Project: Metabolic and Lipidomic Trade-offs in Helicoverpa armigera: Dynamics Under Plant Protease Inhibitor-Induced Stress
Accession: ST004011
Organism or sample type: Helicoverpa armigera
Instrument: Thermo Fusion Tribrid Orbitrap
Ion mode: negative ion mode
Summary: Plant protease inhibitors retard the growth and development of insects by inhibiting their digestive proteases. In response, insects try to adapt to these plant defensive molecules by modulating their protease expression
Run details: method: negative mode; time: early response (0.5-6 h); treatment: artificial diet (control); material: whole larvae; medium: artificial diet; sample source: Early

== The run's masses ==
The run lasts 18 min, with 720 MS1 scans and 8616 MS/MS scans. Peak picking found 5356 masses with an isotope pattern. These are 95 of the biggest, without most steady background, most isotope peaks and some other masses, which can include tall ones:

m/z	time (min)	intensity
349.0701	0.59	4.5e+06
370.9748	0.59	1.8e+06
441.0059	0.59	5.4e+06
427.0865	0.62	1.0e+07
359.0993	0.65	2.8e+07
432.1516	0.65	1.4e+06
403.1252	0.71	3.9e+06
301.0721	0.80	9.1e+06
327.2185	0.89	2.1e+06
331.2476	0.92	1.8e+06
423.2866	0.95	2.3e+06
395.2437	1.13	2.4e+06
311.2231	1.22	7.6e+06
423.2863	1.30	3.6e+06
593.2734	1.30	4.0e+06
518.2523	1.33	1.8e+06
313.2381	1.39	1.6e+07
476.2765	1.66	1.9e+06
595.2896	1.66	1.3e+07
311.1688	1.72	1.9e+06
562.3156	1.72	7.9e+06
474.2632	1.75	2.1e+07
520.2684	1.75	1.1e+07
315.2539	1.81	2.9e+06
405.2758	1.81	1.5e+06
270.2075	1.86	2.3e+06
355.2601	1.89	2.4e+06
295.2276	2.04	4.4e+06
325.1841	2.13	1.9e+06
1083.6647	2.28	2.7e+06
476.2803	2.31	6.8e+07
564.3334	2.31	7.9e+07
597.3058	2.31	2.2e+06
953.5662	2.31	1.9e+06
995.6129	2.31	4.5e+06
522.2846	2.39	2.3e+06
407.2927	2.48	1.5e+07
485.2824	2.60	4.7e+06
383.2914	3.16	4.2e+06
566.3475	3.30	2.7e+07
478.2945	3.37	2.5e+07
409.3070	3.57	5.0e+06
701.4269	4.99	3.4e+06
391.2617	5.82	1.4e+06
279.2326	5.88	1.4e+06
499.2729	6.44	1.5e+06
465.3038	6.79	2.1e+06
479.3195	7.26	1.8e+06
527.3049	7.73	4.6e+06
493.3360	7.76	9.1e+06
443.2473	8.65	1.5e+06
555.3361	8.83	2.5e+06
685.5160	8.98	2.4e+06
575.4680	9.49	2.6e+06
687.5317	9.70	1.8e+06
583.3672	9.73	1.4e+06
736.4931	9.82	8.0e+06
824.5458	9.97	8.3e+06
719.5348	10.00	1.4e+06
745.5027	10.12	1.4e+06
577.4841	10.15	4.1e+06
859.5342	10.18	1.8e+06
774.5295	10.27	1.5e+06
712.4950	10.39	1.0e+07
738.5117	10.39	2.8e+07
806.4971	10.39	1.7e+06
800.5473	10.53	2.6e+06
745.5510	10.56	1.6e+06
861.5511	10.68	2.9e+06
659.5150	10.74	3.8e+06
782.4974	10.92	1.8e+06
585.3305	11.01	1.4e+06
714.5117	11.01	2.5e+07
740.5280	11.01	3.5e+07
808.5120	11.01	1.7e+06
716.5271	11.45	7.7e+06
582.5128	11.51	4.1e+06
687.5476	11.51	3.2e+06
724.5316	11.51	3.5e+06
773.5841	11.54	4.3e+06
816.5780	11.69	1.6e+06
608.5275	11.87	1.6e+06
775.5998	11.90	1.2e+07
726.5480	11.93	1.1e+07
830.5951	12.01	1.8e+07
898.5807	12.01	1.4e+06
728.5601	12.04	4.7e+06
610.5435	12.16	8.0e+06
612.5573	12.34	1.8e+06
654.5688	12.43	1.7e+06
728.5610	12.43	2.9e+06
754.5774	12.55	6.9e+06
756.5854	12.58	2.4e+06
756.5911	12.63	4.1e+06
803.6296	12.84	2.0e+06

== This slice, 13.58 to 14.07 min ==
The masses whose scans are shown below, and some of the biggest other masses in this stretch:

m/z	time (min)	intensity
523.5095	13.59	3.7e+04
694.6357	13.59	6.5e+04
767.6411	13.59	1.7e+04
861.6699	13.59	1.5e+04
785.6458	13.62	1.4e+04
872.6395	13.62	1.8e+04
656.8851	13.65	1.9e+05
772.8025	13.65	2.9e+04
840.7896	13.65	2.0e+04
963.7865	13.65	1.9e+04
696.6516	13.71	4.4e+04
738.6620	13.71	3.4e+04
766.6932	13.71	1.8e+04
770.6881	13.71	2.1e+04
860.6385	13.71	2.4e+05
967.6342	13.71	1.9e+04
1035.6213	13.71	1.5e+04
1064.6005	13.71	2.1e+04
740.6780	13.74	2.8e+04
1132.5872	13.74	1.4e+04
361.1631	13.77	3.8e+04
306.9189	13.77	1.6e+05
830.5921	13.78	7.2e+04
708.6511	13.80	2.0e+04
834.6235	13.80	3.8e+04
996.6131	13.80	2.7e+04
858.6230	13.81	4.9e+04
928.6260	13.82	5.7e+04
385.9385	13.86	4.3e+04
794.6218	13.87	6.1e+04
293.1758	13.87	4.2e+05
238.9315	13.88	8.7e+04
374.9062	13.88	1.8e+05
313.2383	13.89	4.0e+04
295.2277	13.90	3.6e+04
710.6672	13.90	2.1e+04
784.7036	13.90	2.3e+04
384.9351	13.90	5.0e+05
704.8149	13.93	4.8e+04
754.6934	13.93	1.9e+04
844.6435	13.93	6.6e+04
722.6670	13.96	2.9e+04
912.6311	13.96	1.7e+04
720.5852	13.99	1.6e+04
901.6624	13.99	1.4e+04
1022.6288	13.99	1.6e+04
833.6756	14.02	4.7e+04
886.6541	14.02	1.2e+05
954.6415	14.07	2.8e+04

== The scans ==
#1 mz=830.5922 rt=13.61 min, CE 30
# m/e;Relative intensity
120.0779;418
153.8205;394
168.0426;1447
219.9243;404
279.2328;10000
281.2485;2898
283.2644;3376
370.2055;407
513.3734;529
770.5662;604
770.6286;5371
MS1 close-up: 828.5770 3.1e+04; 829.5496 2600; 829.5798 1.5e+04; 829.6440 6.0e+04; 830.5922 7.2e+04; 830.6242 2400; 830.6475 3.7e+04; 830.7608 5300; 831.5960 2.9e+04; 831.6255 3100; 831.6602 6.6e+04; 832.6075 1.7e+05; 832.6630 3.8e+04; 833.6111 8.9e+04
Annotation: Fragments are those of a phosphatidylcholine. Mass fits PC 36:2, C44H84NO8P, as [M+HCOO]-.
Peaks:
  168.0426 C4H11NO4P-
  279.2328 C18H31O2-
  281.2485 C18H33O2-
  283.2644 C18H35O2-
  513.3734 C29H54O5P-
  770.5662 C43H81NO8P- (loss of C2H4O2)

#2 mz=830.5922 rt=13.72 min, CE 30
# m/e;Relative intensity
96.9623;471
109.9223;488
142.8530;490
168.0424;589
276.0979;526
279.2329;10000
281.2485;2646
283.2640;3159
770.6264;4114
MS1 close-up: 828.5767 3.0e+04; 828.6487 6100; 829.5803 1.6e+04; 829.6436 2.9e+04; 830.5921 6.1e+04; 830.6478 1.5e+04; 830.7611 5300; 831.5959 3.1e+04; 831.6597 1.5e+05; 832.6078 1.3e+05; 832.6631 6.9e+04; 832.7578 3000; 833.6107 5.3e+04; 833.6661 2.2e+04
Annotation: Likely formula C44H84NO8P ([M+HCOO]-, ion C45H85NO10P-). Likely class: Glycerophospholipids.
Peaks:
  168.0424 C4H11NO4P-
  279.2329 C18H31O2-
  281.2485 C18H33O2-
  283.2640 C18H35O2-

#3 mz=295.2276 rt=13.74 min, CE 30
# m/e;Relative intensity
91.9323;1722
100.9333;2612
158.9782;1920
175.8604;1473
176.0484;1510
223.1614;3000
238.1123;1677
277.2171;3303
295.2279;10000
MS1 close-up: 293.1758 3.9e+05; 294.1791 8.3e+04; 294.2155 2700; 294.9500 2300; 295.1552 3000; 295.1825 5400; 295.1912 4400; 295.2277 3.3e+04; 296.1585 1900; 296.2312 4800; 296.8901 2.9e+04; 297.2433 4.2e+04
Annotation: The ion is C18H31O3-. A better scan would help confirm this. Much of the strong signal is not assigned to this ion.

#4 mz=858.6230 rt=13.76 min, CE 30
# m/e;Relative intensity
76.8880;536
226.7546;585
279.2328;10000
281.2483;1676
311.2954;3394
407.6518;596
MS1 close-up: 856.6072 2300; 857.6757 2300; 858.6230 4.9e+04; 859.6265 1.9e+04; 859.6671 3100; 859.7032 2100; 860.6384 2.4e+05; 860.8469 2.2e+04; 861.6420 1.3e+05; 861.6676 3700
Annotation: A weak lead: PC 38:2, C46H88NO8P, [M+HCOO]-.
Peaks:
  279.2328 C18H31O2-
  281.2483 C18H33O2-
  311.2954 C20H39O2-

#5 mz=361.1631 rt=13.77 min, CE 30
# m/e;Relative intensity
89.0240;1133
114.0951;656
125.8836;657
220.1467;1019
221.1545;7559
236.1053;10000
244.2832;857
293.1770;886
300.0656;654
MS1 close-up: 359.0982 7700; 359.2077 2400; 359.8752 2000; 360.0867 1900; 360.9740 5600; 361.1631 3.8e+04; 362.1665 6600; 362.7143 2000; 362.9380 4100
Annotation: [M-H+HCOONa]- of C17H26O4; best candidate, uncertain: CC(C)(C)C1=CC(O)(CCC(=O)O)C=C(C(C)(C)C)C1=O. Another ion of the same compound would help confirm this.
Peaks:
  89.0240 C3H5O3-
  220.1467 C14H20O2-•
  221.1545 C14H21O2-
  236.1053 C13H16O4-•
  293.1770 C17H25O4- (loss of CHNaO2)

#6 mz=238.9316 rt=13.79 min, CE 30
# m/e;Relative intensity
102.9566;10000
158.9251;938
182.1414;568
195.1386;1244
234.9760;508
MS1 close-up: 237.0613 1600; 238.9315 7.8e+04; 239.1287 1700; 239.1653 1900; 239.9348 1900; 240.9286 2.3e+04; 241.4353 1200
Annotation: Likely inorganic or metal-containing ion.

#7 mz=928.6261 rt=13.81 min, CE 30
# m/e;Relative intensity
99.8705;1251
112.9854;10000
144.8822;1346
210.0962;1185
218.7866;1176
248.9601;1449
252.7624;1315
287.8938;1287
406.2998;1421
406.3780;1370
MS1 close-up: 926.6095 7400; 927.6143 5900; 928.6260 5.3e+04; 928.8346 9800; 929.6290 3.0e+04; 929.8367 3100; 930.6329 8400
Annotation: The ion is C48H92NNaO12P-. Another ion of the same compound would help confirm this.
Peaks:
  112.9854 C2H2NaO4-

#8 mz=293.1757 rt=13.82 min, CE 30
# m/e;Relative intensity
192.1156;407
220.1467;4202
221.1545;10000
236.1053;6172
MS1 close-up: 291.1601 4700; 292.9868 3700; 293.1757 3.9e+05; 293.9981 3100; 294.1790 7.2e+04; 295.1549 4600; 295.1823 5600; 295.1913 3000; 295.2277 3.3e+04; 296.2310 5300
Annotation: The ion is best explained as C17H25O4-.
Peaks:
  220.1467 C14H20O2-•
  221.1545 C14H21O2- (loss of C3H4O2)
  236.1053 C13H16O4-•

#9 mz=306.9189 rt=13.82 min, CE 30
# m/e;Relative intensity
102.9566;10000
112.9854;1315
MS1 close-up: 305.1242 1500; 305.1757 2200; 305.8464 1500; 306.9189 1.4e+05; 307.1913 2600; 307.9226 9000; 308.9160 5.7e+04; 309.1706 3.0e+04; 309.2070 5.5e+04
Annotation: Likely inorganic or metal-containing ion.

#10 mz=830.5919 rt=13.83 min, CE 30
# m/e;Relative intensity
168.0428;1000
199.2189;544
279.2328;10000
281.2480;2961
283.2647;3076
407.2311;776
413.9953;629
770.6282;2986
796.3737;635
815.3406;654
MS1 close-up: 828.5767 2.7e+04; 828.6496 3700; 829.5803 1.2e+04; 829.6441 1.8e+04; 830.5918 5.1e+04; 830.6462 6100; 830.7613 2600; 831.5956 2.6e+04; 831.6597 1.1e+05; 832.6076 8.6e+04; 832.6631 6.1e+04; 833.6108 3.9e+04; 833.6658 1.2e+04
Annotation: Likely formula C44H84NO8P ([M+HCOO]-, ion C45H85NO10P-). Likely class: Glycerophospholipids.
Peaks:
  168.0428 C4H11NO4P-
  279.2328 C18H31O2-
  281.2480 C18H33O2-
  283.2647 C18H35O2-

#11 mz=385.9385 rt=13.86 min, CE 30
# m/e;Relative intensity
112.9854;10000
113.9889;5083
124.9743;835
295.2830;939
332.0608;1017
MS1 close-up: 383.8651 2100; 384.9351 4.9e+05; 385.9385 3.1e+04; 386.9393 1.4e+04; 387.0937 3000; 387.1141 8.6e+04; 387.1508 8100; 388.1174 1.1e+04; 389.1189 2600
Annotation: Likely inorganic or metal-containing ion. A better scan would help confirm this.

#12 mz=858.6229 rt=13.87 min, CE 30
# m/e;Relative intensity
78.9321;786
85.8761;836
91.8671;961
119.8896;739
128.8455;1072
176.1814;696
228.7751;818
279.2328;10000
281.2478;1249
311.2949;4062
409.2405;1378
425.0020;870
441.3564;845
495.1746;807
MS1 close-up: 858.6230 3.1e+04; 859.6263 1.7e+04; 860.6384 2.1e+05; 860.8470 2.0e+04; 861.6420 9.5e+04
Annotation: A weak lead: PC 38:2, C46H88NO8P, [M+HCOO]-.
Peaks:
  279.2328 C18H31O2-
  281.2478 C18H33O2-
  311.2949 C20H39O2-
  441.3564 C26H49O5-

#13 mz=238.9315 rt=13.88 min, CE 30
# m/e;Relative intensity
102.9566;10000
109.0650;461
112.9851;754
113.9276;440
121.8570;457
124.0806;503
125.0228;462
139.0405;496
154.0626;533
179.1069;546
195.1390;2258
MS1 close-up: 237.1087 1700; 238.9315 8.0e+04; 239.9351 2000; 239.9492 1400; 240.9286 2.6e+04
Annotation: Likely inorganic or metal-containing ion.

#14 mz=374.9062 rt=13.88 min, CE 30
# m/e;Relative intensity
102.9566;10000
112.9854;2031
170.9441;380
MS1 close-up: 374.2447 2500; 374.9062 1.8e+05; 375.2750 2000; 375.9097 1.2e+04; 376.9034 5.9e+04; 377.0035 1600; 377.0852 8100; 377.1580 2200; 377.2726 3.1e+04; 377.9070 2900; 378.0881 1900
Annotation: Reads as salt cluster ion (C5H5O10ClNa5-).

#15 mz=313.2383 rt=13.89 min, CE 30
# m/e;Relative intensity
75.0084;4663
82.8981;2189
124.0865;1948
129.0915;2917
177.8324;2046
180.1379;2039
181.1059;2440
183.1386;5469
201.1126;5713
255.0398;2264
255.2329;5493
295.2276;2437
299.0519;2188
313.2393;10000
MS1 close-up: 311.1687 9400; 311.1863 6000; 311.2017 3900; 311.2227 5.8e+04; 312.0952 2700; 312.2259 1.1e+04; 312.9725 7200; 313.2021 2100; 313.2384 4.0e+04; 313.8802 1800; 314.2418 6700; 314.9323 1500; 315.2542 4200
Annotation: The ion is C18H33O4-. Likely class: Fatty Acyls. Possibly formed in the source.
Peaks:
  75.0084 C2H3O3-
  129.0915 C7H13O2-
  183.1386 C11H19O2-
  201.1126 C10H17O4-
  255.2329 C16H31O2- (loss of C2H2O2)
  295.2276 C18H31O3- (loss of H2O)
  313.2393 precursor

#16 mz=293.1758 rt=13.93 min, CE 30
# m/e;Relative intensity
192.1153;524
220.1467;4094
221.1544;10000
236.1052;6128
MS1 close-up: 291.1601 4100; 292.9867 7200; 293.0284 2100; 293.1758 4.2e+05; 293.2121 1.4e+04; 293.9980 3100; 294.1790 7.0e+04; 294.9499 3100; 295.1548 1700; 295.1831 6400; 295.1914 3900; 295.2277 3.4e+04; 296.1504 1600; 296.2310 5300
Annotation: Level 4: C17H25O4-.
Peaks:
  220.1467 C14H20O2-•
  221.1544 C14H21O2- (loss of C3H4O2)
  236.1052 C13H16O4-•

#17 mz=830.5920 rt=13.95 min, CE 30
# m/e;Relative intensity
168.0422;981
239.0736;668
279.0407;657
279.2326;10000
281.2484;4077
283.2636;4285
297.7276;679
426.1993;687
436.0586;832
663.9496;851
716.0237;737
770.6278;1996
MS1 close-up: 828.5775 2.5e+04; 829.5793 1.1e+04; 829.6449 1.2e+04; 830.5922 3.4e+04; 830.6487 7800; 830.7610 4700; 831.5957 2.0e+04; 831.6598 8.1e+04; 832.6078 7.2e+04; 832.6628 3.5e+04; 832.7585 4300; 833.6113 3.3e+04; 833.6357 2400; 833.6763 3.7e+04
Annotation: Likely formula C44H84NO8P ([M+HCOO]-, ion C45H85NO10P-). Likely class: Glycerophospholipids.
Peaks:
  168.0422 C4H11NO4P-
  279.2326 C18H31O2-
  281.2484 C18H33O2-
  283.2636 C18H35O2-

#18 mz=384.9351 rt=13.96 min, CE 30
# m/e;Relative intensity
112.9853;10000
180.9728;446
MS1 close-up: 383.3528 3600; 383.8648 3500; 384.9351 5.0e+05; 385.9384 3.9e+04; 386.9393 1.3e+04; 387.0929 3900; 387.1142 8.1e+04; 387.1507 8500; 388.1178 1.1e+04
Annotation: Reads as salt cluster ion (C6O6F9Na2-).

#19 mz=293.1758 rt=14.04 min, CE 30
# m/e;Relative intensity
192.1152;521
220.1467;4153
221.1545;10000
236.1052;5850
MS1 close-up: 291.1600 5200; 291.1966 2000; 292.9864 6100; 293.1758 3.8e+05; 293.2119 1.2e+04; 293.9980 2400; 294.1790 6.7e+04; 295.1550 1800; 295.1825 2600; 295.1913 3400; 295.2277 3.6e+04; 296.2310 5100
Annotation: Formula only (level 4): ion C17H25O4-; adduct uncertain.
Peaks:
  220.1467 C14H20O2-•
  221.1545 C14H21O2- (loss of C3H4O2)
  236.1052 C13H16O4-•

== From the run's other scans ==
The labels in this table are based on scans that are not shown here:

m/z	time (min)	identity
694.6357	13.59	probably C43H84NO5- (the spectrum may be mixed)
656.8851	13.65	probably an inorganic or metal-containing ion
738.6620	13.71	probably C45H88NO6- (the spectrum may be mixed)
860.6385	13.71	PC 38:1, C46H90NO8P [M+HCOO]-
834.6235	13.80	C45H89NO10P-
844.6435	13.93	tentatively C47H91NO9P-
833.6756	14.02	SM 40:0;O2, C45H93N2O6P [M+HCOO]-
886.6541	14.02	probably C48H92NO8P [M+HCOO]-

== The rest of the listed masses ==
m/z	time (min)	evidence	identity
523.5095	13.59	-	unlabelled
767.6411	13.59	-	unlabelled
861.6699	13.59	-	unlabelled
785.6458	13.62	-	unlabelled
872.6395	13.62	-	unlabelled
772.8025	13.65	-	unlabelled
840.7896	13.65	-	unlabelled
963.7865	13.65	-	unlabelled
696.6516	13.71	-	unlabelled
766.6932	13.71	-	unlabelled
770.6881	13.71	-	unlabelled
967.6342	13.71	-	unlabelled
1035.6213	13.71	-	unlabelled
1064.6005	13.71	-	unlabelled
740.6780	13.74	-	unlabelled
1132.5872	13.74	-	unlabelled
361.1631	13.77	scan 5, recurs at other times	tentatively CC(C)(C)C1=CC(O)(CCC(=O)O)C=C(C(C)(C)C)C1=O, C17H26O4 [M-H+HCOONa]-, usually a lab contaminant (perhaps background, or a peak's tail)
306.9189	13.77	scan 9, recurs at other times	probably an inorganic or metal-containing ion (perhaps background, or a peak's tail)
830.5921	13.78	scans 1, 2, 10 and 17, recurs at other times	PC 36:2, C44H84NO8P [M+HCOO]- (perhaps background, or a peak's tail)
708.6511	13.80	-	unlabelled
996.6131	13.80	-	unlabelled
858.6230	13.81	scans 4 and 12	tentatively PC 38:2, C46H88NO8P [M+HCOO]-
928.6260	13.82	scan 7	probably C48H92NNaO12P-
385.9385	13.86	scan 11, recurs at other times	probably an inorganic or metal-containing ion (perhaps background, or a peak's tail)
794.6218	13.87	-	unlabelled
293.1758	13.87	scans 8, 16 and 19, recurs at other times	C17H25O4- (perhaps background, or a peak's tail)
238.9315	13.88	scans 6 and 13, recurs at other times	probably an inorganic or metal-containing ion (perhaps background, or a peak's tail)
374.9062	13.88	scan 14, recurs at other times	probably a salt cluster ion (perhaps background, or a peak's tail)
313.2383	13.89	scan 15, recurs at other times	C18H33O4- (perhaps background, or a peak's tail)
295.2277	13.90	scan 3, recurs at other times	probably C18H31O3- (the spectrum may be mixed) (perhaps background, or a peak's tail)
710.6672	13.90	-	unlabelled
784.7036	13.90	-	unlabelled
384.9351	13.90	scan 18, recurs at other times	probably a salt cluster ion (perhaps background, or a peak's tail)
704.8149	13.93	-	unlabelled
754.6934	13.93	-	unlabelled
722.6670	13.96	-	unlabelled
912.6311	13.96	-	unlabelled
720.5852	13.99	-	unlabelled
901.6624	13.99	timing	probably [M+HCOO+HCOONa]- of the molecule that gives 833.6756 (SM 40:0;O2)
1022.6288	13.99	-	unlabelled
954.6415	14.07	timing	probably [M+HCOO+HCOONa]- of the molecule that gives 886.6541 (C48H92NO8P)

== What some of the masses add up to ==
- At 14.02 min, 2 masses probably come from one molecule, SM 40:0;O2 (C45H93N2O6P): 833.6756 [M+HCOO]- and 901.6624 [M+HCOO+HCOONa]-.
- At 14.02 min, 2 masses probably come from one molecule, C48H92NO8P: 886.6541 [M+HCOO]- and 954.6415 [M+HCOO+HCOONa]-.